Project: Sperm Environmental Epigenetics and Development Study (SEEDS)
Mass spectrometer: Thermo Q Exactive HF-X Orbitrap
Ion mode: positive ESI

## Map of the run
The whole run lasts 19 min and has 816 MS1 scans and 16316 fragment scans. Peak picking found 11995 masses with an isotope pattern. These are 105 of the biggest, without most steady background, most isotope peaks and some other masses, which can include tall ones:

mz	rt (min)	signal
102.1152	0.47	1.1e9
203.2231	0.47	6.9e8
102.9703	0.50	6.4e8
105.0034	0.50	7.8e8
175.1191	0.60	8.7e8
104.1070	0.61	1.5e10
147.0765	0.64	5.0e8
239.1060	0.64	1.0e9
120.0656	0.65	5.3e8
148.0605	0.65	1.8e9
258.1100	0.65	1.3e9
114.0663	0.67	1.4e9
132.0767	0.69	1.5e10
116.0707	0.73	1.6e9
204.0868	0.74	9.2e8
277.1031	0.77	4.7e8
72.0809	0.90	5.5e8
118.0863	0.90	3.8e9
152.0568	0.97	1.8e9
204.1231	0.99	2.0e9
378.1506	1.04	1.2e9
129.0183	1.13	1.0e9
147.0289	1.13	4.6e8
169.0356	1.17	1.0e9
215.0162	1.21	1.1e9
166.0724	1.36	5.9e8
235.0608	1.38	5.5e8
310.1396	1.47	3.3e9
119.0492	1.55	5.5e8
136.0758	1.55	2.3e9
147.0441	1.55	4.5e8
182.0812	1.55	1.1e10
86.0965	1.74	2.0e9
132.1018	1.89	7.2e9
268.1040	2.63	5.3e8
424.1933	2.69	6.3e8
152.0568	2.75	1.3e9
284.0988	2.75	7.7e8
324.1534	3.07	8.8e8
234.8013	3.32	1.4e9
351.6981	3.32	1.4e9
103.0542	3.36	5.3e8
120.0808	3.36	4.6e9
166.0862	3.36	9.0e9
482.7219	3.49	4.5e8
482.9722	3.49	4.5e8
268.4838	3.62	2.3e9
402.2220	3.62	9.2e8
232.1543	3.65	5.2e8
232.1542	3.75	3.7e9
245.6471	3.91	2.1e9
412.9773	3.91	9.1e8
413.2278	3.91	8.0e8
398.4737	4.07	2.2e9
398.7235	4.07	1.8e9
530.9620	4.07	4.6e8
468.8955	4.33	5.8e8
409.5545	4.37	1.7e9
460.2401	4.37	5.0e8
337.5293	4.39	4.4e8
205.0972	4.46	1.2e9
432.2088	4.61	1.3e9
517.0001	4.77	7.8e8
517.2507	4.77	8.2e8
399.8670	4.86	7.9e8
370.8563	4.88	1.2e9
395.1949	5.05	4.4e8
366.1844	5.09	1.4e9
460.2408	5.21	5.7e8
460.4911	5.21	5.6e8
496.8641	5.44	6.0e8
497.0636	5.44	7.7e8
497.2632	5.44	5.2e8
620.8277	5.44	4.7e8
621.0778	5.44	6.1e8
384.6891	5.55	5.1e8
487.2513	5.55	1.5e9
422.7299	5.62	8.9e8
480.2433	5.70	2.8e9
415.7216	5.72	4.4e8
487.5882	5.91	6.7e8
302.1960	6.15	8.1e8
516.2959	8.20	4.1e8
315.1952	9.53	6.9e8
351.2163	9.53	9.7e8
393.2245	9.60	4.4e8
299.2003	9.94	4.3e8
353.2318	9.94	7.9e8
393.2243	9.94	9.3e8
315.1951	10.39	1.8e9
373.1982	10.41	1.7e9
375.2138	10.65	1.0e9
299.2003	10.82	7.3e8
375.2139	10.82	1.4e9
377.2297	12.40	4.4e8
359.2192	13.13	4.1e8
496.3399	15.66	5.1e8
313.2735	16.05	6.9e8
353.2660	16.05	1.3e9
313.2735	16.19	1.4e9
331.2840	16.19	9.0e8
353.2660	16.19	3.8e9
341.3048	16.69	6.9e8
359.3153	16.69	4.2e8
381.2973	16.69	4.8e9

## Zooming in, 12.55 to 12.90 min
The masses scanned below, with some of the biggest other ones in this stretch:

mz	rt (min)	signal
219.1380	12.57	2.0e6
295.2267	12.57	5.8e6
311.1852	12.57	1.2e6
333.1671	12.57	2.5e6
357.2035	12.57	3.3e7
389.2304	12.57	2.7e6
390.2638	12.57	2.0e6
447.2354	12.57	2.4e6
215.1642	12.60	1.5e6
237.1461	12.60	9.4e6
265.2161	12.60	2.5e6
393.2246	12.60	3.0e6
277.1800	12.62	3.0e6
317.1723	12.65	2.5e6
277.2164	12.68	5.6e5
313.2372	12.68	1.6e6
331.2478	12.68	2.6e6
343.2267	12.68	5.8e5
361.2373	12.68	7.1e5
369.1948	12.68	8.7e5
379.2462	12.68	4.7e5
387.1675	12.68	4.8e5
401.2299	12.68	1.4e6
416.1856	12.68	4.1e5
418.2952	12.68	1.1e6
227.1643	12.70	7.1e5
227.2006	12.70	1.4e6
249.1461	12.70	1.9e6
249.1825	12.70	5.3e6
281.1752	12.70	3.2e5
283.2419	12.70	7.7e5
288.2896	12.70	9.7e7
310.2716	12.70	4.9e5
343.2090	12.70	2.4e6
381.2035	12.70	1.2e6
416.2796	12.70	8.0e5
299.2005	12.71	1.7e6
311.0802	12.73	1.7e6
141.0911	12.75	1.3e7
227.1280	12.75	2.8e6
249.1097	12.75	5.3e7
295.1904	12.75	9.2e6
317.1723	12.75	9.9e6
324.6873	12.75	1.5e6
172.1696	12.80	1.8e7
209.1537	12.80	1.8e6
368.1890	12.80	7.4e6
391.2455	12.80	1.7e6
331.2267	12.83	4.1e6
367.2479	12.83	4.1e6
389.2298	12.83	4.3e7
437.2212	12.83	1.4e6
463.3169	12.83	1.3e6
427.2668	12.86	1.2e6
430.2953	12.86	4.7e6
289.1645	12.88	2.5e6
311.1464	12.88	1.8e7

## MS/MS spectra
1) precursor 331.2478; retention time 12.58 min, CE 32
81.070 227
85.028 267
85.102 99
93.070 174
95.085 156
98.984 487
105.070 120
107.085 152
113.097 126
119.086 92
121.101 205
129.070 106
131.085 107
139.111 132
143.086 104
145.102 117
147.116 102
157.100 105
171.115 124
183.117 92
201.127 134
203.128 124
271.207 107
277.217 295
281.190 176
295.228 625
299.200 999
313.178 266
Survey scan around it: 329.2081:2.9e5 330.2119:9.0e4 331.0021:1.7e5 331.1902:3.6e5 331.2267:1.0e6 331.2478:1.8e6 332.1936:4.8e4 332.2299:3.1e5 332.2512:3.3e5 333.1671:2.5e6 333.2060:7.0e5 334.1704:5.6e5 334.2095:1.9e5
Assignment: Ion C18H35O5+, likely [M+H]+ of C18H34O5; structure open. Confidence 0.90.
Peak formulas, by exact mass:
- 295.228 = C18H31O3+ (loss of 2 H2O)
- 277.217 = C18H29O2+ (loss of 3 H2O)
- 203.128 = C10H19O4+ (loss of C8H16O)
- 147.116 = C11H15+
- 145.102 = C11H13+
- 143.086 = C11H11+
- 139.111 = C9H15O+ (loss of C9H20O4)
- 131.085 = C10H11+
- 129.070 = C10H9+
- 121.101 = C9H13+
- 119.086 = C9H11+
- 113.097 = C7H13O+
- 107.085 = C8H11+
- 105.070 = C8H9+
- 95.085 = C7H11+
- 93.070 = C7H9+
- 85.102 = C6H13+
- 85.028 = C4H5O2+
- 81.070 = C6H9+

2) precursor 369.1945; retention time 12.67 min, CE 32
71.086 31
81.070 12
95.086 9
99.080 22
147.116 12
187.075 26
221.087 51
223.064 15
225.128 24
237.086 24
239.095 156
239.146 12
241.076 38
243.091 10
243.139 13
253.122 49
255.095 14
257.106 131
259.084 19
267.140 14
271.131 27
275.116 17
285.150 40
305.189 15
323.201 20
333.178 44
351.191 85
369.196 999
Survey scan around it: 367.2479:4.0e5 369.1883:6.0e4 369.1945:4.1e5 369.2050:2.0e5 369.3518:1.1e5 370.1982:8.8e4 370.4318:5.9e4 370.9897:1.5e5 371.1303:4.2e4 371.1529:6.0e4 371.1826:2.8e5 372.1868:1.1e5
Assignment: Low-mass fragments fit 147.116 C11H15+, 99.080 C6H11O+, 95.086 C7H11+, 81.070 C6H9+, 71.086 C5H11+. Formula: undetermined. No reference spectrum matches.

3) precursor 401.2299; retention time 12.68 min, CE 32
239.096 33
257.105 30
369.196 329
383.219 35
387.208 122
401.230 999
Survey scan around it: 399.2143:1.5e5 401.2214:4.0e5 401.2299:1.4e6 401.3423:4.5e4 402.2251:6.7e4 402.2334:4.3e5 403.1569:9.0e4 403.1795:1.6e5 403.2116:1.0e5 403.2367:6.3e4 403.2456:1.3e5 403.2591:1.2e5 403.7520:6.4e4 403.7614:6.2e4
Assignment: The ion is C22H34NaO5+. This scan alone may not settle the call.

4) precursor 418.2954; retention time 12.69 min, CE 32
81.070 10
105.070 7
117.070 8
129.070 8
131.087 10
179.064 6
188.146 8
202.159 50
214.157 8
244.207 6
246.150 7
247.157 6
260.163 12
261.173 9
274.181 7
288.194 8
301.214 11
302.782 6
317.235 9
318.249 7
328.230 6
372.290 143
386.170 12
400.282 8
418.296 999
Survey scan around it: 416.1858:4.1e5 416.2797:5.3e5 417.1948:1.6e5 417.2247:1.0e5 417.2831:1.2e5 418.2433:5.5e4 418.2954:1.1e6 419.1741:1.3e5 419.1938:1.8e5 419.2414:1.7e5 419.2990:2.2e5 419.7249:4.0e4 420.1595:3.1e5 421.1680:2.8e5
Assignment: The ion is C25H40NO4+. Confidence 0.98.
Peak formulas, by exact mass:
- 418.296 = C25H40NO4+ precursor
- 372.290 = C24H38NO2+ (loss of CH2O2)
- 274.181 = C17H24NO2+ (loss of C8H16O2)
- 246.150 = C15H20NO2+ (loss of C10H20O2)
- 244.207 = C17H26N+ (loss of C8H14O4)
- 202.159 = C14H20N+
- 129.070 = C10H9+
- 117.070 = C9H9+
- 105.070 = C8H9+
- 81.070 = C6H9+

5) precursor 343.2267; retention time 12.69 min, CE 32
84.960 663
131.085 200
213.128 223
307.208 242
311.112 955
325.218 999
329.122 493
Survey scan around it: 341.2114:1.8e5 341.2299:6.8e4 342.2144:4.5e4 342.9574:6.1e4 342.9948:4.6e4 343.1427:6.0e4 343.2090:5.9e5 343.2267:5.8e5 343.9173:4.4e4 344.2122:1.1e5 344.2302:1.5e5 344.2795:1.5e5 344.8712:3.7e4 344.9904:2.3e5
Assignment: The ion is C22H31O3+. This scan alone may not settle the call. The spectrum may be mixed.

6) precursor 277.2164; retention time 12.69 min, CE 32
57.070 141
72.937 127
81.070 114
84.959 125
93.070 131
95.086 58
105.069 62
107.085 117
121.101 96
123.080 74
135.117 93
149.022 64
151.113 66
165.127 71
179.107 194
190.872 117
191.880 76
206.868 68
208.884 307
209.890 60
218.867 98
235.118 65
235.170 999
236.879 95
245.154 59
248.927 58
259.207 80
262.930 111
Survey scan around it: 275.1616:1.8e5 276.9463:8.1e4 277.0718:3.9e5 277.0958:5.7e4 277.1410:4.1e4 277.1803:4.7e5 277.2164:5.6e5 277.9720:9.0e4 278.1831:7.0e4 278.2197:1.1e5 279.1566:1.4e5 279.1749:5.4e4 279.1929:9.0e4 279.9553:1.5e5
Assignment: The ion is C18H29O2+. Confidence 0.99.
Peak formulas, by exact mass:
- 235.170 = C15H23O2+ (loss of C3H6)
- 179.107 = C11H15O2+ (loss of C7H14)
- 165.127 = C11H17O+ (loss of C7H12O)
- 135.117 = C10H15+ (loss of C8H14O2)
- 123.080 = C8H11O+ (loss of C10H18O)
- 121.101 = C9H13+ (loss of C9H16O2)
- 107.085 = C8H11+ (loss of C10H18O2)
- 105.069 = C8H9+ (loss of C10H20O2)
- 95.086 = C7H11+ (loss of C11H18O2)
- 93.070 = C7H9+ (loss of C11H20O2)
- 81.070 = C6H9+ (loss of C12H20O2)
- 57.070 = C4H9+
Candidates for C18H28O2 [M+H]+, with the chance of each:
- 10% 19-Nor-5-androstenediol, CC12CCC3C4CCC(O)CC4=CCC3C1CCC2O
- 7% Bolandiol, CC12CCC3C4CCC(O)C=C4CCC3C1CCC2O
- 83% none of these

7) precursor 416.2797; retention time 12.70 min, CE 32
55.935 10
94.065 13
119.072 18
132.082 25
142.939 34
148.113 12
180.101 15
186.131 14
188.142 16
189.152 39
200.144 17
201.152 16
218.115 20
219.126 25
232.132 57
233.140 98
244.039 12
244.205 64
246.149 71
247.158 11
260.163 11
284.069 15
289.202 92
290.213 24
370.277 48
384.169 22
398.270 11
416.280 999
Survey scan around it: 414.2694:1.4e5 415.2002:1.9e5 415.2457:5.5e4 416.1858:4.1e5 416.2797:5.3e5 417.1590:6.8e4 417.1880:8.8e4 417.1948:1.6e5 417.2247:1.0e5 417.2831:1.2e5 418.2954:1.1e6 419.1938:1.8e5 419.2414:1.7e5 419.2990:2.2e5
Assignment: Tentative composition C25H38NO4+. This scan alone may not settle the call.

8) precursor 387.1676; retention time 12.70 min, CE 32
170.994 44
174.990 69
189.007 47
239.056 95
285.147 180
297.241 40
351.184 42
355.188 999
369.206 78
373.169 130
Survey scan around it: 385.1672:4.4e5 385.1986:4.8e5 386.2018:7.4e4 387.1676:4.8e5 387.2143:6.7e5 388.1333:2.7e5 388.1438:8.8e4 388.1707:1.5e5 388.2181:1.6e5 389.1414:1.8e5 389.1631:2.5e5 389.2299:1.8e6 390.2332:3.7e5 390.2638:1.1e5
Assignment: Ranked ion formulas (unconfirmed): C17H28N2O6P+, score 0.23. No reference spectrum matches. The spectrum may be mixed.

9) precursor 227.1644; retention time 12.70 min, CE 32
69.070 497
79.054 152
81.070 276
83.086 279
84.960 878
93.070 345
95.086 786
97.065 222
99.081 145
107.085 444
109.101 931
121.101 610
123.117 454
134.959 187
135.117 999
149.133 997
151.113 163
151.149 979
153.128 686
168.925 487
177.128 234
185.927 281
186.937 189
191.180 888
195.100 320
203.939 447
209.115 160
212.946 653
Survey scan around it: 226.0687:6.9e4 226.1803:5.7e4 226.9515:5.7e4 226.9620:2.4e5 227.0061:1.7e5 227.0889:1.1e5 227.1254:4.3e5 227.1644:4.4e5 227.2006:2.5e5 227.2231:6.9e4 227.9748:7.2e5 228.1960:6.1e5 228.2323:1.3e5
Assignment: Ion C13H23O3+, likely [M+H]+ of C13H22O3; structure open. Confidence 0.90.
Peak formulas, by exact mass:
- 177.128 = C12H17O+
- 153.128 = C10H17O+ (loss of C3H6O2)
- 151.149 = C11H19+ (loss of C2H4O3)
- 149.133 = C11H17+ (loss of C2H6O3)
- 135.117 = C10H15+ (loss of C3H8O3)
- 123.117 = C9H15+ (loss of C4H8O3)
- 121.101 = C9H13+ (loss of C4H10O3)
- 109.101 = C8H13+ (loss of C5H10O3)
- 107.085 = C8H11+ (loss of C5H12O3)
- 99.081 = C6H11O+ (loss of C7H12O2)
- 97.065 = C6H9O+ (loss of C7H14O2)
- 95.086 = C7H11+ (loss of C6H12O3)
- 93.070 = C7H9+ (loss of C6H14O3)
- 83.086 = C6H11+ (loss of C7H12O3)
- 81.070 = C6H9+ (loss of C7H14O3)
- 79.054 = C6H7+ (loss of C7H16O3)
- 69.070 = C5H9+ (loss of C8H14O3)

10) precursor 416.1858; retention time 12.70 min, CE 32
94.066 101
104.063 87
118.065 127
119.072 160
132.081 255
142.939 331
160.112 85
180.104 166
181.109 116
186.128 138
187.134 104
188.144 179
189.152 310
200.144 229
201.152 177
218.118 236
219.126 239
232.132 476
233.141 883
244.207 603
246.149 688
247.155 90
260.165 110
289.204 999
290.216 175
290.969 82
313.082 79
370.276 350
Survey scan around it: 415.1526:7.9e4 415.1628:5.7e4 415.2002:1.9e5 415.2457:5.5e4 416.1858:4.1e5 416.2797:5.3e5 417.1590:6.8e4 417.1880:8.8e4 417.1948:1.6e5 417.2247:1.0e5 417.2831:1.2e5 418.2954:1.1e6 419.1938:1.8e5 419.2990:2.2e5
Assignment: Low-mass fragments fit 160.112 C11H14N+, 132.081 C9H10N+, 118.065 C8H8N+, 94.066 C6H8N+. Formula: undetermined. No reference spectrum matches. The spectrum may be mixed.

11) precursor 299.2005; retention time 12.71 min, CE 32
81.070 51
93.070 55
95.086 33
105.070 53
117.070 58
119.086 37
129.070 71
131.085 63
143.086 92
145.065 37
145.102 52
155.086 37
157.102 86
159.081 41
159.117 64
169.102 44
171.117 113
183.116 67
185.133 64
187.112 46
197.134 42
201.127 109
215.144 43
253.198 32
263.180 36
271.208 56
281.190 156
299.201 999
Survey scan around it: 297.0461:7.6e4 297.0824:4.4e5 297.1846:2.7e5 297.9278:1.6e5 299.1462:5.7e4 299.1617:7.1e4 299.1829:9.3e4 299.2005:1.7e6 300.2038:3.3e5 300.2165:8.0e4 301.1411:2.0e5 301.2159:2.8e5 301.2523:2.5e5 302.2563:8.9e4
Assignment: The ion is C20H27O2+. Confidence 1.00.
Peak formulas, by exact mass:
- 299.201 = C20H27O2+ precursor
- 281.190 = C20H25O+ (loss of H2O)
- 263.180 = C20H23+ (loss of 2 H2O)
- 215.144 = C15H19O+ (loss of C5H8O)
- 201.127 = C14H17O+ (loss of C6H10O)
- 197.134 = C15H17+ (loss of C5H10O2)
- 187.112 = C13H15O+ (loss of C7H12O)
- 185.133 = C14H17+ (loss of C6H10O2)
- 183.116 = C14H15+ (loss of C6H12O2)
- 171.117 = C13H15+ (loss of C7H12O2)
- 169.102 = C13H13+ (loss of C7H14O2)
- 159.117 = C12H15+ (loss of C8H12O2)
- 159.081 = C11H11O+ (loss of C9H16O)
- 157.102 = C12H13+ (loss of C8H14O2)
- 155.086 = C12H11+ (loss of C8H16O2)
- 145.102 = C11H13+ (loss of C9H14O2)
- 145.065 = C10H9O+ (loss of C10H18O)
- 143.086 = C11H11+ (loss of C9H16O2)
- 131.085 = C10H11+ (loss of C10H16O2)
- 129.070 = C10H9+ (loss of C10H18O2)
- 119.086 = C9H11+ (loss of C11H16O2)
- 117.070 = C9H9+ (loss of C11H18O2)
- 105.070 = C8H9+ (loss of C12H18O2)
- 95.086 = C7H11+
- 93.070 = C7H9+
- 81.070 = C6H9+

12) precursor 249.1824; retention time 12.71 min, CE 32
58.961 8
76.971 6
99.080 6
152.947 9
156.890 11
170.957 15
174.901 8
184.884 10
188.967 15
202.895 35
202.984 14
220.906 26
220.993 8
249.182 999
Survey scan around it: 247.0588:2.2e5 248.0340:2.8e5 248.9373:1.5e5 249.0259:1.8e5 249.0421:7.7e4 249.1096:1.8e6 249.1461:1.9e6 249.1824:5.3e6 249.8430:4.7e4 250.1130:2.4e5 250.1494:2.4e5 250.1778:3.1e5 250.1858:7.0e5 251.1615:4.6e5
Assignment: The ion is C14H26NaO2+. Another ion of the same compound would help confirm this.

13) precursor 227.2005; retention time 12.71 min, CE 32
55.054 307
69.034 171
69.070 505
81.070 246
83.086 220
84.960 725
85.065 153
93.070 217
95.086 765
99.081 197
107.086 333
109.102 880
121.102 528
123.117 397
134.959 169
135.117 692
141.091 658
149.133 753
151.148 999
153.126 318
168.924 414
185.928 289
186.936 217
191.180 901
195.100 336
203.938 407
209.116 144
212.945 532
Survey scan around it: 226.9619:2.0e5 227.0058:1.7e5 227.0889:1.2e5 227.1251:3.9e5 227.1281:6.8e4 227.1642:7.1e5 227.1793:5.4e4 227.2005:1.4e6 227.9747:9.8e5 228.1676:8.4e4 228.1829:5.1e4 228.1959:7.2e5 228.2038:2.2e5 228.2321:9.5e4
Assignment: Ion C14H27O2+, likely [M+H]+ of C14H26O2; structure open. Confidence 0.91.
Peak formulas, by exact mass:
- 191.180 = C14H23+ (loss of 2 H2O)
- 151.148 = C11H19+ (loss of C3H8O2)
- 149.133 = C11H17+
- 141.091 = C8H13O2+ (loss of C6H14)
- 123.117 = C9H15+ (loss of C5H12O2)
- 121.102 = C9H13+
- 109.102 = C8H13+ (loss of C6H14O2)
- 107.086 = C8H11+
- 99.081 = C6H11O+ (loss of C8H16O)
- 95.086 = C7H11+ (loss of C7H16O2)
- 93.070 = C7H9+
- 85.065 = C5H9O+ (loss of C9H18O)
- 83.086 = C6H11+ (loss of C8H16O2)
- 81.070 = C6H9+ (loss of C8H18O2)
- 69.070 = C5H9+ (loss of C9H18O2)
- 69.034 = C4H5O+ (loss of C10H22O)
- 55.054 = C4H7+ (loss of C10H20O2)

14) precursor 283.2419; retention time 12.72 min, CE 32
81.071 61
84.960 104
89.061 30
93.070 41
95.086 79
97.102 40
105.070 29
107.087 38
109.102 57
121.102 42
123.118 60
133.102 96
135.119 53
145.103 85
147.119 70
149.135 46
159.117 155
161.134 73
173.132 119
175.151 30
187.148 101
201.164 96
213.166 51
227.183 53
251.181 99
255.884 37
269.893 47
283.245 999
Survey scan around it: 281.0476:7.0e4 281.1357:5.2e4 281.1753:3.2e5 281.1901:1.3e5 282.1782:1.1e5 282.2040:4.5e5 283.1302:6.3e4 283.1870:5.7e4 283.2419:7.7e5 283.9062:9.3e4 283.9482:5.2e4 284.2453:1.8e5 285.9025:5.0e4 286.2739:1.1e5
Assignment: Low-mass fragments fit 173.132 C13H17+, 159.117 C12H15+, 105.070 C8H9+, 97.102 C7H13+, 93.070 C7H9+. Formula: undetermined. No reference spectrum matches.

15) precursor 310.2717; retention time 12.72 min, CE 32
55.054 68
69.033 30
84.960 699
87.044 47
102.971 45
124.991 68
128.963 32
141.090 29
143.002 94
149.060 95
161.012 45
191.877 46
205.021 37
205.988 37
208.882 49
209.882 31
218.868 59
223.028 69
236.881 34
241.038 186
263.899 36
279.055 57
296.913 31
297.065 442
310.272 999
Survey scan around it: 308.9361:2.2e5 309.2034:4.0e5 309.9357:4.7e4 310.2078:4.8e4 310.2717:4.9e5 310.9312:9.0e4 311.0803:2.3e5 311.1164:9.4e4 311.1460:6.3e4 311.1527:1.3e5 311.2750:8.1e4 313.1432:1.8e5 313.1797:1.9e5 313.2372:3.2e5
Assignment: Low-mass fragments fit 87.044 C4H7O2+, 55.054 C4H7+. Formula: undetermined. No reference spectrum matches.

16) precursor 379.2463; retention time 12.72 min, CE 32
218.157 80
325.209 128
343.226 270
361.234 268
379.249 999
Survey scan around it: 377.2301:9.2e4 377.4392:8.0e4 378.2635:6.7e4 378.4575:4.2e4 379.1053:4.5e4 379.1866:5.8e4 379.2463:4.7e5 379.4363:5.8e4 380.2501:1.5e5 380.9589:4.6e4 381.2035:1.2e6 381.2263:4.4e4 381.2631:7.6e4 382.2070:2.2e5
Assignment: Tentative composition C22H35O5+. Another ion of the same compound would help confirm this.

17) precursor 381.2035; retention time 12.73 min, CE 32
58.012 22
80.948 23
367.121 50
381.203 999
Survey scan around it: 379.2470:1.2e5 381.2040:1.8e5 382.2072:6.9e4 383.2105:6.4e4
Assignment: The ion is C22H30NaO4+. Another ion of the same compound would help confirm this.

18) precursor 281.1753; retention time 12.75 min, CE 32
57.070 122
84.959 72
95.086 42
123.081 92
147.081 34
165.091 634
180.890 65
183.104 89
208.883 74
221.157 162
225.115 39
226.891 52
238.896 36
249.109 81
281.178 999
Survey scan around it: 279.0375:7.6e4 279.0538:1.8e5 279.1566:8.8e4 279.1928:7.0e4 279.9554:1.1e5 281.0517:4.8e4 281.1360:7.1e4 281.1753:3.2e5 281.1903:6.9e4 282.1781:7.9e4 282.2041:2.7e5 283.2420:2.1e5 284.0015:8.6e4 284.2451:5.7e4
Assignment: Low-mass fragments fit 165.091 C10H13O2+, 123.081 C8H11O+, 95.086 C7H11+, 57.070 C4H9+. Ranked ion formulas (unconfirmed): C16H25O4+, score 0.27. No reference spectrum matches.

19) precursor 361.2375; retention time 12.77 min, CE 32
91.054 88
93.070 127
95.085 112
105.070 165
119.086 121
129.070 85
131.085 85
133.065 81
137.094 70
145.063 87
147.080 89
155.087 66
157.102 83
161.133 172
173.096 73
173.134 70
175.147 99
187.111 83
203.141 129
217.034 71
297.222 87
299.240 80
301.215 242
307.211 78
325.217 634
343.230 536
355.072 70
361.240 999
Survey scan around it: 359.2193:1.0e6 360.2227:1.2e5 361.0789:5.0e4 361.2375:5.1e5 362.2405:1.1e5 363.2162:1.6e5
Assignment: The ion is C22H33O4+. Confidence 1.00.
Peak formulas, by exact mass:
- 361.240 = C22H33O4+ precursor
- 325.217 = C22H29O2+ (loss of 2 H2O)
- 297.222 = C21H29O+ (loss of CH2O2 + H2O)
- 175.147 = C13H19+ (loss of C9H14O4)
- 173.096 = C12H13O+ (loss of C10H20O3)
- 161.133 = C12H17+
- 157.102 = C12H13+
- 147.080 = C10H11O+
- 133.065 = C9H9O+
- 131.085 = C10H11+
- 129.070 = C10H9+
- 119.086 = C9H11+
- 105.070 = C8H9+
- 95.085 = C7H11+
- 93.070 = C7H9+
- 91.054 = C7H7+

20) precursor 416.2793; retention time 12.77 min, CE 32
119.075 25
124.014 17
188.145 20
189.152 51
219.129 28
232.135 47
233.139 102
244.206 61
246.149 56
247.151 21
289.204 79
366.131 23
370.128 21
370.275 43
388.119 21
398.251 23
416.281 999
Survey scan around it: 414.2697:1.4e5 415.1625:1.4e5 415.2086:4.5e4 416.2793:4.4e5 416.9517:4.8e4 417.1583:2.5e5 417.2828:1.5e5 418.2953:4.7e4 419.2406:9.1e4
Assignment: Tentative composition C25H38NO4+. This scan alone may not settle the call.

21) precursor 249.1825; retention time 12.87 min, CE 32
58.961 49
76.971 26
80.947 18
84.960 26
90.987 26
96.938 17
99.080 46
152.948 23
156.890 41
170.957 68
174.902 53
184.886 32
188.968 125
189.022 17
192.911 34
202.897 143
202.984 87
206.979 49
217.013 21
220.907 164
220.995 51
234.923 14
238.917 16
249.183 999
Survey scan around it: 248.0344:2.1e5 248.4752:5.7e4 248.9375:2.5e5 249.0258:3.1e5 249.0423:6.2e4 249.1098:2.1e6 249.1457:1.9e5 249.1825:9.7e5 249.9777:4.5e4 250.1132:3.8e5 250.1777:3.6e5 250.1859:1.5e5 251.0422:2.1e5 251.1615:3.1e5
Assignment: Appears at about the same time as scan 13, and together they fit one molecule, C14H26O2, as [M+H]+ there and [M+Na]+ here. Going by this scan only: Reads as inorganic or metal-containing ion. Confidence 0.80. The spectrum may be mixed.

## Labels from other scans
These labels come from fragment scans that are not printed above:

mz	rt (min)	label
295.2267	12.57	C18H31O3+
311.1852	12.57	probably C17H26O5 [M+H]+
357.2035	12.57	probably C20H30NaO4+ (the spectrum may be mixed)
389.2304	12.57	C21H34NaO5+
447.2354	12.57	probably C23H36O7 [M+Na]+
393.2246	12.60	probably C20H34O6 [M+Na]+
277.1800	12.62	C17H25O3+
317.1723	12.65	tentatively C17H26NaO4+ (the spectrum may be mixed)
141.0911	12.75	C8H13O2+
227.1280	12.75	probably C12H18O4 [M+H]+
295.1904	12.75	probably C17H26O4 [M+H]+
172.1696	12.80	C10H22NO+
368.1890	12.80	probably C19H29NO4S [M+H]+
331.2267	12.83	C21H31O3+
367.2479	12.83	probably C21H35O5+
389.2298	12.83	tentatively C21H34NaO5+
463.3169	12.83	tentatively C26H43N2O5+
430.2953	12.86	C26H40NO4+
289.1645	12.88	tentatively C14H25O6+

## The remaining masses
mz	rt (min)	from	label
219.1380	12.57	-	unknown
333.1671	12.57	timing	probably [M+Na]+ of the molecule that gives 311.1852 (C17H26O5)
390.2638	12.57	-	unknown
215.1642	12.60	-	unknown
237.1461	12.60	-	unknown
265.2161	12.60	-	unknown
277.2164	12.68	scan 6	C18H29O2+
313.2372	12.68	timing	probably [M+H-H2O]+ of the molecule that gives 331.2478 (C18H34O5)
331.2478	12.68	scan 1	probably C18H34O5 [M+H]+
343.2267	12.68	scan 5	probably C22H31O3+ (the spectrum may be mixed)
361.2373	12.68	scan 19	C22H33O4+
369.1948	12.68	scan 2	unknown
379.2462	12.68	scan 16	tentatively C22H35O5+
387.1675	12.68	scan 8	unknown
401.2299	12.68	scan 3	probably C22H34NaO5+
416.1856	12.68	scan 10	unknown
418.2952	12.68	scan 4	C25H40NO4+
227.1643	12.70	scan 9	probably C13H22O3 [M+H]+
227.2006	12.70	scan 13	probably C14H26O2 [M+H]+
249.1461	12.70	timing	probably [M+Na]+ of the molecule that gives 227.1643 (C13H22O3)
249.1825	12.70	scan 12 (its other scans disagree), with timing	probably [M+Na]+ of the molecule that gives 227.2006 (C14H26O2)
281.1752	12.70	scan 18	unknown
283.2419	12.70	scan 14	unknown
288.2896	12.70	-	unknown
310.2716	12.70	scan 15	unknown
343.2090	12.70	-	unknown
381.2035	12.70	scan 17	probably C22H30NaO4+
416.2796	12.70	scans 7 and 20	tentatively C25H38NO4+
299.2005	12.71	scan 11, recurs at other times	C20H27O2+ (perhaps background, or a peak's tail)
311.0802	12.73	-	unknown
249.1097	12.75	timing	probably [M+Na]+ of the molecule that gives 227.1280 (C12H18O4)
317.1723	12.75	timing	probably [M+Na]+ of the molecule that gives 295.1904 (C17H26O4)
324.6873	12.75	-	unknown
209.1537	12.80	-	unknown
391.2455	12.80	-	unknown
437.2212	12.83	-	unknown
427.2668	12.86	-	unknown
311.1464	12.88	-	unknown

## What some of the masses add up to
- At 12.57 min, 2 masses probably come from one molecule, C17H26O5: 311.1852 [M+H]+ and 333.1671 [M+Na]+.
- At 12.68 min, 2 masses probably come from one molecule, C18H34O5: 331.2478 [M+H]+ and 313.2372 [M+H-H2O]+.
- At 12.70 min, 2 masses probably come from one molecule, C14H26O2: 227.2006 [M+H]+ and 249.1825 [M+Na]+.
- At 12.70 min, 2 masses probably come from one molecule, C13H22O3: 227.1643 [M+H]+ and 249.1461 [M+Na]+.
- At 12.75 min, 2 masses probably come from one molecule, C17H26O4: 295.1904 [M+H]+ and 317.1723 [M+Na]+.
- At 12.75 min, 2 masses probably come from one molecule, C12H18O4: 227.1280 [M+H]+ and 249.1097 [M+Na]+.